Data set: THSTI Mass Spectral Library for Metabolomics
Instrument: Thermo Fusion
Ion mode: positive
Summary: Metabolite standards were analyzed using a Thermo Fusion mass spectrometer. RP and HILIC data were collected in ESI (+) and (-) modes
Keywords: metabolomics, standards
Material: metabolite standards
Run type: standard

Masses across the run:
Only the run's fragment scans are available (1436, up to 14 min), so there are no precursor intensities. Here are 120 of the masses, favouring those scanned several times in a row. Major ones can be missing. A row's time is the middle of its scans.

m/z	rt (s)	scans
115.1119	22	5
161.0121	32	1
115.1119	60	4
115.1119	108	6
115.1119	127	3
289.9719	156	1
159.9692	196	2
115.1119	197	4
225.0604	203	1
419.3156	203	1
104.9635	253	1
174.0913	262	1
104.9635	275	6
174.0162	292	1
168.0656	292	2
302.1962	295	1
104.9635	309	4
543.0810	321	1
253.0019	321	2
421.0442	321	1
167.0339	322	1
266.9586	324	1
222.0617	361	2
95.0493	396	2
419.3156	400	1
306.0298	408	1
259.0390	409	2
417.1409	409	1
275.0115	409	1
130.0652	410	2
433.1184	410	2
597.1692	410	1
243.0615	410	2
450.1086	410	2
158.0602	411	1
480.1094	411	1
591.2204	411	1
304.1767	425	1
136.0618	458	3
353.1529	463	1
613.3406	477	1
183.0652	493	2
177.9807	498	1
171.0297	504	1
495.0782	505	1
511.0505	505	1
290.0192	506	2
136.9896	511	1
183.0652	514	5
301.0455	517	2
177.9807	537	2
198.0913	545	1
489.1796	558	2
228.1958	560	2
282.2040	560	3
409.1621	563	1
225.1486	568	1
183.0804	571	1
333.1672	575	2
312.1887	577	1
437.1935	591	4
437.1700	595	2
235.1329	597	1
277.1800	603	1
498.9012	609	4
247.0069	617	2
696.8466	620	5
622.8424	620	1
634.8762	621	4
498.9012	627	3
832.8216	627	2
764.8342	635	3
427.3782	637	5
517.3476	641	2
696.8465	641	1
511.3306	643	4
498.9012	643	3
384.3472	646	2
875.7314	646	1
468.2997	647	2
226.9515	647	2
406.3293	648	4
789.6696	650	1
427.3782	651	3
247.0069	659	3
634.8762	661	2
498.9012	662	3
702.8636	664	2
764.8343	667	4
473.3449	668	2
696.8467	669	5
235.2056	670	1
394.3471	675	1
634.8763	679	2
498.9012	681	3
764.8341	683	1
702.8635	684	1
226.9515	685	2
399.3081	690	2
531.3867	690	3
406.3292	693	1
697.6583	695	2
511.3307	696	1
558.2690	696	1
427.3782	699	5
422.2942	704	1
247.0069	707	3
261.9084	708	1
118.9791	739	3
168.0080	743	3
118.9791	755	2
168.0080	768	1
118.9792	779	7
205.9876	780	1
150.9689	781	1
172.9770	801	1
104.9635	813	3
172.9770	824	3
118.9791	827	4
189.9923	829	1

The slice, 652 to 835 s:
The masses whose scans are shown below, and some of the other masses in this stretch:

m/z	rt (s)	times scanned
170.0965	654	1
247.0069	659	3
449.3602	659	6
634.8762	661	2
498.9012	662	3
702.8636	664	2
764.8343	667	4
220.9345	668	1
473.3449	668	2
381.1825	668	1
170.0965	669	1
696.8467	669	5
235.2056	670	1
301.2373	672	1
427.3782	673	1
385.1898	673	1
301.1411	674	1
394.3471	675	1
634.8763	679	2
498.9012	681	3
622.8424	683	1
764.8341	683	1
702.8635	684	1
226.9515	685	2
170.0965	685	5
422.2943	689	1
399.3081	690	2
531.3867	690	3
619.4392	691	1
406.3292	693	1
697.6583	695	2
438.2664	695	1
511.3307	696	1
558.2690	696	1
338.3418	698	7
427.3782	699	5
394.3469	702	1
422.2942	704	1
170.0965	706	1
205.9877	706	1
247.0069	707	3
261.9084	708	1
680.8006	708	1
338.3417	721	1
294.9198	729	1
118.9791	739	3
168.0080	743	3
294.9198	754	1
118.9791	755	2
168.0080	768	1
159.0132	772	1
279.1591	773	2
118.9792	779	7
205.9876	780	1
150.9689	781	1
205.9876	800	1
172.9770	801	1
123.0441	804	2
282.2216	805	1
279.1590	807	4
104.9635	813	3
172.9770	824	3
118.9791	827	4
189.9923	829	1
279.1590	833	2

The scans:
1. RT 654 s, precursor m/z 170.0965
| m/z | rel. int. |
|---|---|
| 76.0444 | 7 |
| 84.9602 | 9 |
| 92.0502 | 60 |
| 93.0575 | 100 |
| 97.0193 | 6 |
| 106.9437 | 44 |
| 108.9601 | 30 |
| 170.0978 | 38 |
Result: Ion formula C12H12N+; adduct and structure open. Class: Benzene and substituted derivatives.
Fragment ions:
  170.0978 precursor
  93.0575 C6H7N+•
  92.0502 C6H6N+ loss of C6H6

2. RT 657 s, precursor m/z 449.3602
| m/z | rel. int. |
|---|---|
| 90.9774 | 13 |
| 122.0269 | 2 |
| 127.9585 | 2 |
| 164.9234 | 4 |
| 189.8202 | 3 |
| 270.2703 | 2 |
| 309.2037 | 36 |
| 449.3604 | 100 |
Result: C26H50NaO4+; most likely C26H50O4 as [M+Na]+. No structure assigned.
Structure candidates for C26H50O4 [M+Na]+, most likely first:
  bis(8-methylnonyl) hexanedioate, CC(C)CCCCCCCOC(=O)CCCCC(=O)OCCCCCCCC(C)C 0.14
  didecyl hexanedioate, CCCCCCCCCCOC(=O)CCCCC(=O)OCCCCCCCCCC 0.05
  bis(2-propylheptyl) hexanedioate, CCCCCC(CCC)COC(=O)CCCCC(=O)OCC(CCC)CCCCC 0.03
  none of these 0.78
Fragment ions:
  449.3604 precursor
  309.2037 C16H30NaO4+

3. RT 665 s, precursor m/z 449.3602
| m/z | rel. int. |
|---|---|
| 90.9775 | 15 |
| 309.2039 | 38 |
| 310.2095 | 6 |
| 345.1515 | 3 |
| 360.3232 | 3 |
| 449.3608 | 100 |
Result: C26H50NaO4+; most likely C26H50O4 as [M+Na]+. No structure assigned. Class: Fatty Acyls.
Structure candidates for C26H50O4 [M+Na]+, most likely first:
  bis(8-methylnonyl) hexanedioate, CC(C)CCCCCCCOC(=O)CCCCC(=O)OCCCCCCCC(C)C 0.24
  bis(2-propylheptyl) hexanedioate, CCCCCC(CCC)COC(=O)CCCCC(=O)OCC(CCC)CCCCC 0.13
  bis(2-ethyloctyl) hexanedioate, CCCCCCC(CC)COC(=O)CCCCC(=O)OCC(CC)CCCCCC 0.05
  bis(5-methyl-2-propan-2-ylhexyl) hexanedioate, CC(C)CCC(COC(=O)CCCCC(=O)OCC(CCC(C)C)C(C)C)C(C)C 0.04
  none of these 0.54
Fragment ions:
  449.3608 precursor
  309.2039 C16H30NaO4+

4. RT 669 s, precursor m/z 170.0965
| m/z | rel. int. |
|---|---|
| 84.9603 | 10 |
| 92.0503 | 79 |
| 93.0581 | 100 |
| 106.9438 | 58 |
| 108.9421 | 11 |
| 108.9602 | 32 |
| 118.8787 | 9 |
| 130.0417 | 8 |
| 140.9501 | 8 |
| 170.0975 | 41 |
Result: Ion formula C12H12N+; adduct and structure open. Class: Benzene and substituted derivatives.
Fragment ions:
  170.0975 precursor
  93.0581 C6H7N+•
  92.0503 C6H6N+ loss of C6H6

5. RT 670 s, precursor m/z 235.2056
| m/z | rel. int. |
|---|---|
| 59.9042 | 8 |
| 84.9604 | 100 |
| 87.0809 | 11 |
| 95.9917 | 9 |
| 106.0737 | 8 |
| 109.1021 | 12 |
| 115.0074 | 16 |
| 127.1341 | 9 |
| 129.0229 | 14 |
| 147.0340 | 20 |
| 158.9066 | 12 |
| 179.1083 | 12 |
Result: By mass alone: 109.1021 C8H13+, 87.0809 C5H11O+. No formula scored well. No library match.

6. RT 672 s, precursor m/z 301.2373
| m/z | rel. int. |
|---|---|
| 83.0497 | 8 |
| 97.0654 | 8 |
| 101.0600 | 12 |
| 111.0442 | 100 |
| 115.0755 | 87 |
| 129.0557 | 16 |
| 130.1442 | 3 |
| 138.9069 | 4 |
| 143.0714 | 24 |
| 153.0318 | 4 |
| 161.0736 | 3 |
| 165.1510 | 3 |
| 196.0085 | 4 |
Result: C17H33O4+; most likely C17H32O4 as [M+H]+. No structure assigned. Class: Fatty Acyls.
Fragment ions:
  143.0714 C7H11O3+
  129.0557 C6H9O3+
  115.0755 C6H11O2+
  111.0442 C6H7O2+
  101.0600 C5H9O2+
  97.0654 C6H9O+
  83.0497 C5H7O+

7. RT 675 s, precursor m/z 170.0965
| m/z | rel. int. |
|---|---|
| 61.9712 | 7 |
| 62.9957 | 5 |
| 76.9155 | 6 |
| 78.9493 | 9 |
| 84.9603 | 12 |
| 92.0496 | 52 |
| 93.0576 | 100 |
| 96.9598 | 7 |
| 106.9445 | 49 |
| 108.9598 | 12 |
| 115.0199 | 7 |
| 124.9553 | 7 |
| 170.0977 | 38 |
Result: Ion formula C12H12N+; adduct and structure open. Class: Benzene and substituted derivatives.
Fragment ions:
  170.0977 precursor
  93.0576 C6H7N+•
  92.0496 C6H6N+ loss of C6H6

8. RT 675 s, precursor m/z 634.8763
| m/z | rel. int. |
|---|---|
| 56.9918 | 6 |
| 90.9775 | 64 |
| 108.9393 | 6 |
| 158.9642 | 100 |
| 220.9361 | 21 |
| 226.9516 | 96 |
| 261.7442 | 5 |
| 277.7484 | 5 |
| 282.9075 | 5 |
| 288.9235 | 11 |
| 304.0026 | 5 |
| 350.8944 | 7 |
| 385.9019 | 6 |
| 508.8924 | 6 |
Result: Reads as salt cluster ion.

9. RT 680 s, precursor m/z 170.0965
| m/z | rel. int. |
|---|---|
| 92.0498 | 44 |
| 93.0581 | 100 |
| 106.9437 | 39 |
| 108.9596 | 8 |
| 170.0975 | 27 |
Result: Ion formula C12H12N+; adduct and structure open. Class: Benzene and substituted derivatives.
Fragment ions:
  170.0975 precursor
  93.0581 C6H7N+•
  92.0498 C6H6N+ loss of C6H6

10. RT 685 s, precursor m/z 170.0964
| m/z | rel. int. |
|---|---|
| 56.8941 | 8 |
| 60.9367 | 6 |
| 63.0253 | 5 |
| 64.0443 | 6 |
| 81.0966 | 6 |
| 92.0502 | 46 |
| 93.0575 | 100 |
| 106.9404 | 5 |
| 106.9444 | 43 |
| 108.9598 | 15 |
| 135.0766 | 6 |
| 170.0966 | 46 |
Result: Ion formula C12H12N+; adduct and structure open. Class: Benzene and substituted derivatives.
Fragment ions:
  170.0966 precursor
  93.0575 C6H7N+•
  92.0502 C6H6N+ loss of C6H6

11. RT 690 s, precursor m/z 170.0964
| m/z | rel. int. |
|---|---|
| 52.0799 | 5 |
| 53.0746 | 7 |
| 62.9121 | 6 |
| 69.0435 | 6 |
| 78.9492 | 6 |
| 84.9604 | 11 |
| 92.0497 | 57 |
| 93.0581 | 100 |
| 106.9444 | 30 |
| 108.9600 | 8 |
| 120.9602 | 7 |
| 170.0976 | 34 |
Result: Ion formula C12H12N+; adduct and structure open. Class: Benzene and substituted derivatives.
Fragment ions:
  170.0976 precursor
  93.0581 C6H7N+•
  92.0497 C6H6N+ loss of C6H6

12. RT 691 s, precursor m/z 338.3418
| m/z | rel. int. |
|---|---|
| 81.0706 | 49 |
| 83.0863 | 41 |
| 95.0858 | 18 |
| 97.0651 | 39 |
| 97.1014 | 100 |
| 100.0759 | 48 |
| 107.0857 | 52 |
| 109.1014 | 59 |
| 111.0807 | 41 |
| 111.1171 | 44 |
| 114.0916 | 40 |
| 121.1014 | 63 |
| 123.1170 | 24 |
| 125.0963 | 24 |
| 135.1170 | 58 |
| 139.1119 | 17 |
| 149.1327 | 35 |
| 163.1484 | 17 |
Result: C22H43NO, [M+H]+: FA 22:1 amide or an isomer (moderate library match). (fatty acid amide).
Fragment ions:
  163.1484 C12H19+
  149.1327 C11H17+
  139.1119 C9H15O+
  135.1170 C10H15+
  125.0963 C8H13O+
  123.1170 C9H15+
  121.1014 C9H13+
  114.0916 C6H12NO+
  111.1171 C8H15+
  111.0807 C7H11O+
  109.1014 C8H13+
  107.0857 C8H11+
  100.0759 C5H10NO+
  97.1014 C7H13+
  97.0651 C6H9O+
  95.0858 C7H11+
  83.0863 C6H11+
  81.0706 C6H9+

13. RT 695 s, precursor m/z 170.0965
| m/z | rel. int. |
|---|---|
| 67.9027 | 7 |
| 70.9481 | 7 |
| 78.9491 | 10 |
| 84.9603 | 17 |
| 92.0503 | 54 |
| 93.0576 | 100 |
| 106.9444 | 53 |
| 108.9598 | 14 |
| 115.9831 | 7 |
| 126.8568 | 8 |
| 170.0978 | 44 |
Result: Ion formula C12H12N+; adduct and structure open. Class: Benzene and substituted derivatives.
Fragment ions:
  170.0978 precursor
  93.0576 C6H7N+•
  92.0503 C6H6N+ loss of C6H6

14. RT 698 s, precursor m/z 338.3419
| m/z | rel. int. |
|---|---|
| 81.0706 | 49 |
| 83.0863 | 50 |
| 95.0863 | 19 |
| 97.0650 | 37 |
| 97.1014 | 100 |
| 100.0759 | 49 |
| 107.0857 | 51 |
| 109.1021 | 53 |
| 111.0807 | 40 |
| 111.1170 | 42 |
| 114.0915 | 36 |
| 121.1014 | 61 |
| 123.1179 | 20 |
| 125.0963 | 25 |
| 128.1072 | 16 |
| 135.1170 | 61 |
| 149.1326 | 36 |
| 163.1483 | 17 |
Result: C22H43NO, [M+H]+: FA 22:1 amide or an isomer (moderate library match). The chain is known only by its carbons and double bonds. Compound class: fatty acid amide.
Fragment ions:
  163.1483 C12H19+
  149.1326 C11H17+
  135.1170 C10H15+
  128.1072 C7H14NO+
  125.0963 C8H13O+
  123.1179 C9H15+
  121.1014 C9H13+
  114.0915 C6H12NO+
  111.1170 C8H15+
  111.0807 C7H11O+
  109.1021 C8H13+
  107.0857 C8H11+
  100.0759 C5H10NO+
  97.1014 C7H13+
  97.0650 C6H9O+
  95.0863 C7H11+
  83.0863 C6H11+
  81.0706 C6H9+

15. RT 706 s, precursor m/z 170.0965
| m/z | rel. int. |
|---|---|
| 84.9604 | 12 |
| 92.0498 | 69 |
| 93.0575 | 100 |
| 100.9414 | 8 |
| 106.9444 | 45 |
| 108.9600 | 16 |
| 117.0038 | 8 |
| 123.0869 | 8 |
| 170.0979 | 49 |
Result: Ion formula C12H12N+; adduct and structure open. Class: Benzene and substituted derivatives.
Fragment ions:
  170.0979 precursor
  93.0575 C6H7N+•
  92.0498 C6H6N+ loss of C6H6

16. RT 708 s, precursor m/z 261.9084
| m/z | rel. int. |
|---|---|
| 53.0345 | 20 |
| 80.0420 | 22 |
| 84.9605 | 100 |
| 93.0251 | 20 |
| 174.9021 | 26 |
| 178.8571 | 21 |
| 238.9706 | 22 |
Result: Reads as inorganic or metal-containing ion.

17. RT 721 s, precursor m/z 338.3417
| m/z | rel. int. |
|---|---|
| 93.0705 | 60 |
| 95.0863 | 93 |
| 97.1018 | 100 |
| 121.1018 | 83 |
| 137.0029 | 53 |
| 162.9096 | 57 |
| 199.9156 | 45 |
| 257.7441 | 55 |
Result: Ion formula C22H44NO+; adduct and structure open.
Fragment ions:
  121.1018 C9H13+
  97.1018 C7H13+
  95.0863 C7H11+
  93.0705 C7H9+

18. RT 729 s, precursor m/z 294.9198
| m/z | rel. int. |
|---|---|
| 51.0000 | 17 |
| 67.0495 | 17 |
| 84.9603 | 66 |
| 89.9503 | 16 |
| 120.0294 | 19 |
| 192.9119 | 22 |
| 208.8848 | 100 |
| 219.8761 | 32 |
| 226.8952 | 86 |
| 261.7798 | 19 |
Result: Reads as inorganic or metal-containing ion.

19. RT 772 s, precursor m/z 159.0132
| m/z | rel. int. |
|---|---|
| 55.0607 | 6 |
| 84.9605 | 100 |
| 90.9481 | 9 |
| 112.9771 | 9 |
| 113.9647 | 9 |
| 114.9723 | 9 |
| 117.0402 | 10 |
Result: Reads as inorganic or metal-containing ion.

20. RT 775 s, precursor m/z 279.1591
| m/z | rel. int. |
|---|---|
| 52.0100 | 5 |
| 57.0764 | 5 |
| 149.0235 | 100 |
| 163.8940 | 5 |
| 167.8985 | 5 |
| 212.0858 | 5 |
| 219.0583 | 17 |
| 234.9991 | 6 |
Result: C16H23O4+; most likely C16H22O4 as [M+H]+. No structure assigned. Class: Benzene and substituted derivatives.
Fragment ions:
  149.0235 C8H5O3+

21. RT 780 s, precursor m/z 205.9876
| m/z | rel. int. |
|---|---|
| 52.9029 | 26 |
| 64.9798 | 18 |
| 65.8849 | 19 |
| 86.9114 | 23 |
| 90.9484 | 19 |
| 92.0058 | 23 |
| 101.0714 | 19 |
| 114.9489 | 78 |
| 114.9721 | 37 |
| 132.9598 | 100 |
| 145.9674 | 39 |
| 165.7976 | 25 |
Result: Reads as inorganic or metal-containing ion.

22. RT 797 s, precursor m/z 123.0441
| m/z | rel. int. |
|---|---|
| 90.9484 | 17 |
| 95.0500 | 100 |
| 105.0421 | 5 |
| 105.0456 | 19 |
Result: C7H7O2+; most likely C7H6O2 as [M+H]+. No structure assigned.
Fragment ions:
  95.0500 C6H7O+ loss of CO

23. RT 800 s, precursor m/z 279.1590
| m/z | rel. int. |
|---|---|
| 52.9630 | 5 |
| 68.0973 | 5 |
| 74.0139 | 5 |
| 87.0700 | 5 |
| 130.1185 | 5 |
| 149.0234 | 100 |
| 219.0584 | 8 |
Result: C16H23O4+; most likely C16H22O4 as [M+H]+. No structure assigned. Class: Benzene and substituted derivatives.
Structure candidates for C16H22O4 [M+H]+, most likely first:
  Dibutyl phthalate, CCCCOC(=O)c1ccccc1C(=O)OCCCC 0.34
  Diisobutyl phthalate, CC(C)COC(=O)c1ccccc1C(=O)OCC(C)C 0.07
  Octyl hydrogen phthalate, CCCCCCCCOC(=O)c1ccccc1C(=O)O 0.06
  MEHP, CCCCC(CC)COC(=O)c1ccccc1C(=O)O 0.04
  none of these 0.49
Fragment ions:
  149.0234 C8H5O3+

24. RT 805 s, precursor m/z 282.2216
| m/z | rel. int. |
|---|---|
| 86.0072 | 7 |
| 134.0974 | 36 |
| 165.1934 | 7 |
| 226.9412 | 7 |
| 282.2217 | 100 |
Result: C20H28N+; most likely C20H27N as [M+H]+. No structure assigned.
Fragment ions:
  282.2217 precursor
  134.0974 C9H12N+

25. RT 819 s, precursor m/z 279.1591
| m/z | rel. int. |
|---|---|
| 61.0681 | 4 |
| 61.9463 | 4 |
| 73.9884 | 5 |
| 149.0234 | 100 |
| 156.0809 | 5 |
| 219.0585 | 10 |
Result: C16H23O4+; most likely C16H22O4 as [M+H]+. No structure assigned. Class: Benzene and substituted derivatives.
Structure candidates for C16H22O4 [M+H]+, most likely first:
  Dibutyl phthalate, CCCCOC(=O)c1ccccc1C(=O)OCCCC 0.34
  Diisobutyl phthalate, CC(C)COC(=O)c1ccccc1C(=O)OCC(C)C 0.07
  Octyl hydrogen phthalate, CCCCCCCCOC(=O)c1ccccc1C(=O)O 0.06
  none of these 0.53
Fragment ions:
  149.0234 C8H5O3+

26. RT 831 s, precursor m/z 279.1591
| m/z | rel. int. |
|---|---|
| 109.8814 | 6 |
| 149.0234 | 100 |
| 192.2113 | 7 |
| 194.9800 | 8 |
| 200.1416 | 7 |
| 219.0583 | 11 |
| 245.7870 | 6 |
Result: C16H23O4+; most likely C16H22O4 as [M+H]+. No structure assigned. Class: Benzene and substituted derivatives.
Fragment ions:
  149.0234 C8H5O3+

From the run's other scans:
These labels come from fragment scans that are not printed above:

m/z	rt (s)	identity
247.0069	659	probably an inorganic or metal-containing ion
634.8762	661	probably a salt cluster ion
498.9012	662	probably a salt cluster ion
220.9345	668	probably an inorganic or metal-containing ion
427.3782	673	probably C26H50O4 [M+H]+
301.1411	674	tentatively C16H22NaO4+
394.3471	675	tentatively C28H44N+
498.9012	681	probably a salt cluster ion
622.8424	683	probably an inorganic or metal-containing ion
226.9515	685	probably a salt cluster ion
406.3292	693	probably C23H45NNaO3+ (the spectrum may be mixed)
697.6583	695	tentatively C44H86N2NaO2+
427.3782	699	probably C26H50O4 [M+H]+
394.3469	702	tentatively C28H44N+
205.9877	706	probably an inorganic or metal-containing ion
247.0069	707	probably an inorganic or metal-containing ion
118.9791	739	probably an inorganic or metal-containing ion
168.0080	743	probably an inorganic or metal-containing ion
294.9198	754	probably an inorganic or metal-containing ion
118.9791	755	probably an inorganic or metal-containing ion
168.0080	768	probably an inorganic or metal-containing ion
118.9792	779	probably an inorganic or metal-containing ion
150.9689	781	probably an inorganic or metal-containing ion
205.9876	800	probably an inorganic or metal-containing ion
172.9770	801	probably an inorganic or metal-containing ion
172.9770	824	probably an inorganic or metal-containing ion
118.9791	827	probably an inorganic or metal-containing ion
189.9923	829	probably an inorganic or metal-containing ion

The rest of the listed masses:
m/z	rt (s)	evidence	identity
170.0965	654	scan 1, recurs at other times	C12H12N+ (perhaps background, or a peak's tail)
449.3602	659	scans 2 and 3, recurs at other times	probably C26H50O4 [M+Na]+ (perhaps background, or a peak's tail)
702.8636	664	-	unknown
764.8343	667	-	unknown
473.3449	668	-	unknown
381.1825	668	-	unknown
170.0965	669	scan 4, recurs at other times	C12H12N+ (perhaps background, or a peak's tail)
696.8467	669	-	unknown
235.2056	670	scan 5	unknown
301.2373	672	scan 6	probably C17H32O4 [M+H]+
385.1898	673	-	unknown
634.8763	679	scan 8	probably a salt cluster ion
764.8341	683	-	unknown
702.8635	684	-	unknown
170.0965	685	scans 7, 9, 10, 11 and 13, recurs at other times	C12H12N+ (perhaps background, or a peak's tail)
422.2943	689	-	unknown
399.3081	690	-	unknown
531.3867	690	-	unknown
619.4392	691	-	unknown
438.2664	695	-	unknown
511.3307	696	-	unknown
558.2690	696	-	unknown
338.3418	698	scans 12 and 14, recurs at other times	tentatively FA 22:1 amide or an isomer, C22H43NO [M+H]+, usually a lab contaminant (perhaps background, or a peak's tail)
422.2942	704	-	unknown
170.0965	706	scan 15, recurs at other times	C12H12N+ (perhaps background, or a peak's tail)
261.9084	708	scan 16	probably an inorganic or metal-containing ion
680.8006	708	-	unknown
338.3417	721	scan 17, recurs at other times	C22H44NO+ (perhaps background, or a peak's tail)
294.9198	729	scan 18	probably an inorganic or metal-containing ion
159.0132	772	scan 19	probably an inorganic or metal-containing ion
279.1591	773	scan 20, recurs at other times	probably C16H22O4 [M+H]+ (perhaps background, or a peak's tail)
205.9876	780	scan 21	probably an inorganic or metal-containing ion
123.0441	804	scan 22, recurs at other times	probably C7H6O2 [M+H]+ (perhaps background, or a peak's tail)
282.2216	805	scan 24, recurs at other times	probably C20H27N [M+H]+ (perhaps background, or a peak's tail)
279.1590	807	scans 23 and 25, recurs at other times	probably C16H22O4 [M+H]+ (perhaps background, or a peak's tail)
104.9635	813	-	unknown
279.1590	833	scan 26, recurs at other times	probably C16H22O4 [M+H]+ (perhaps background, or a peak's tail)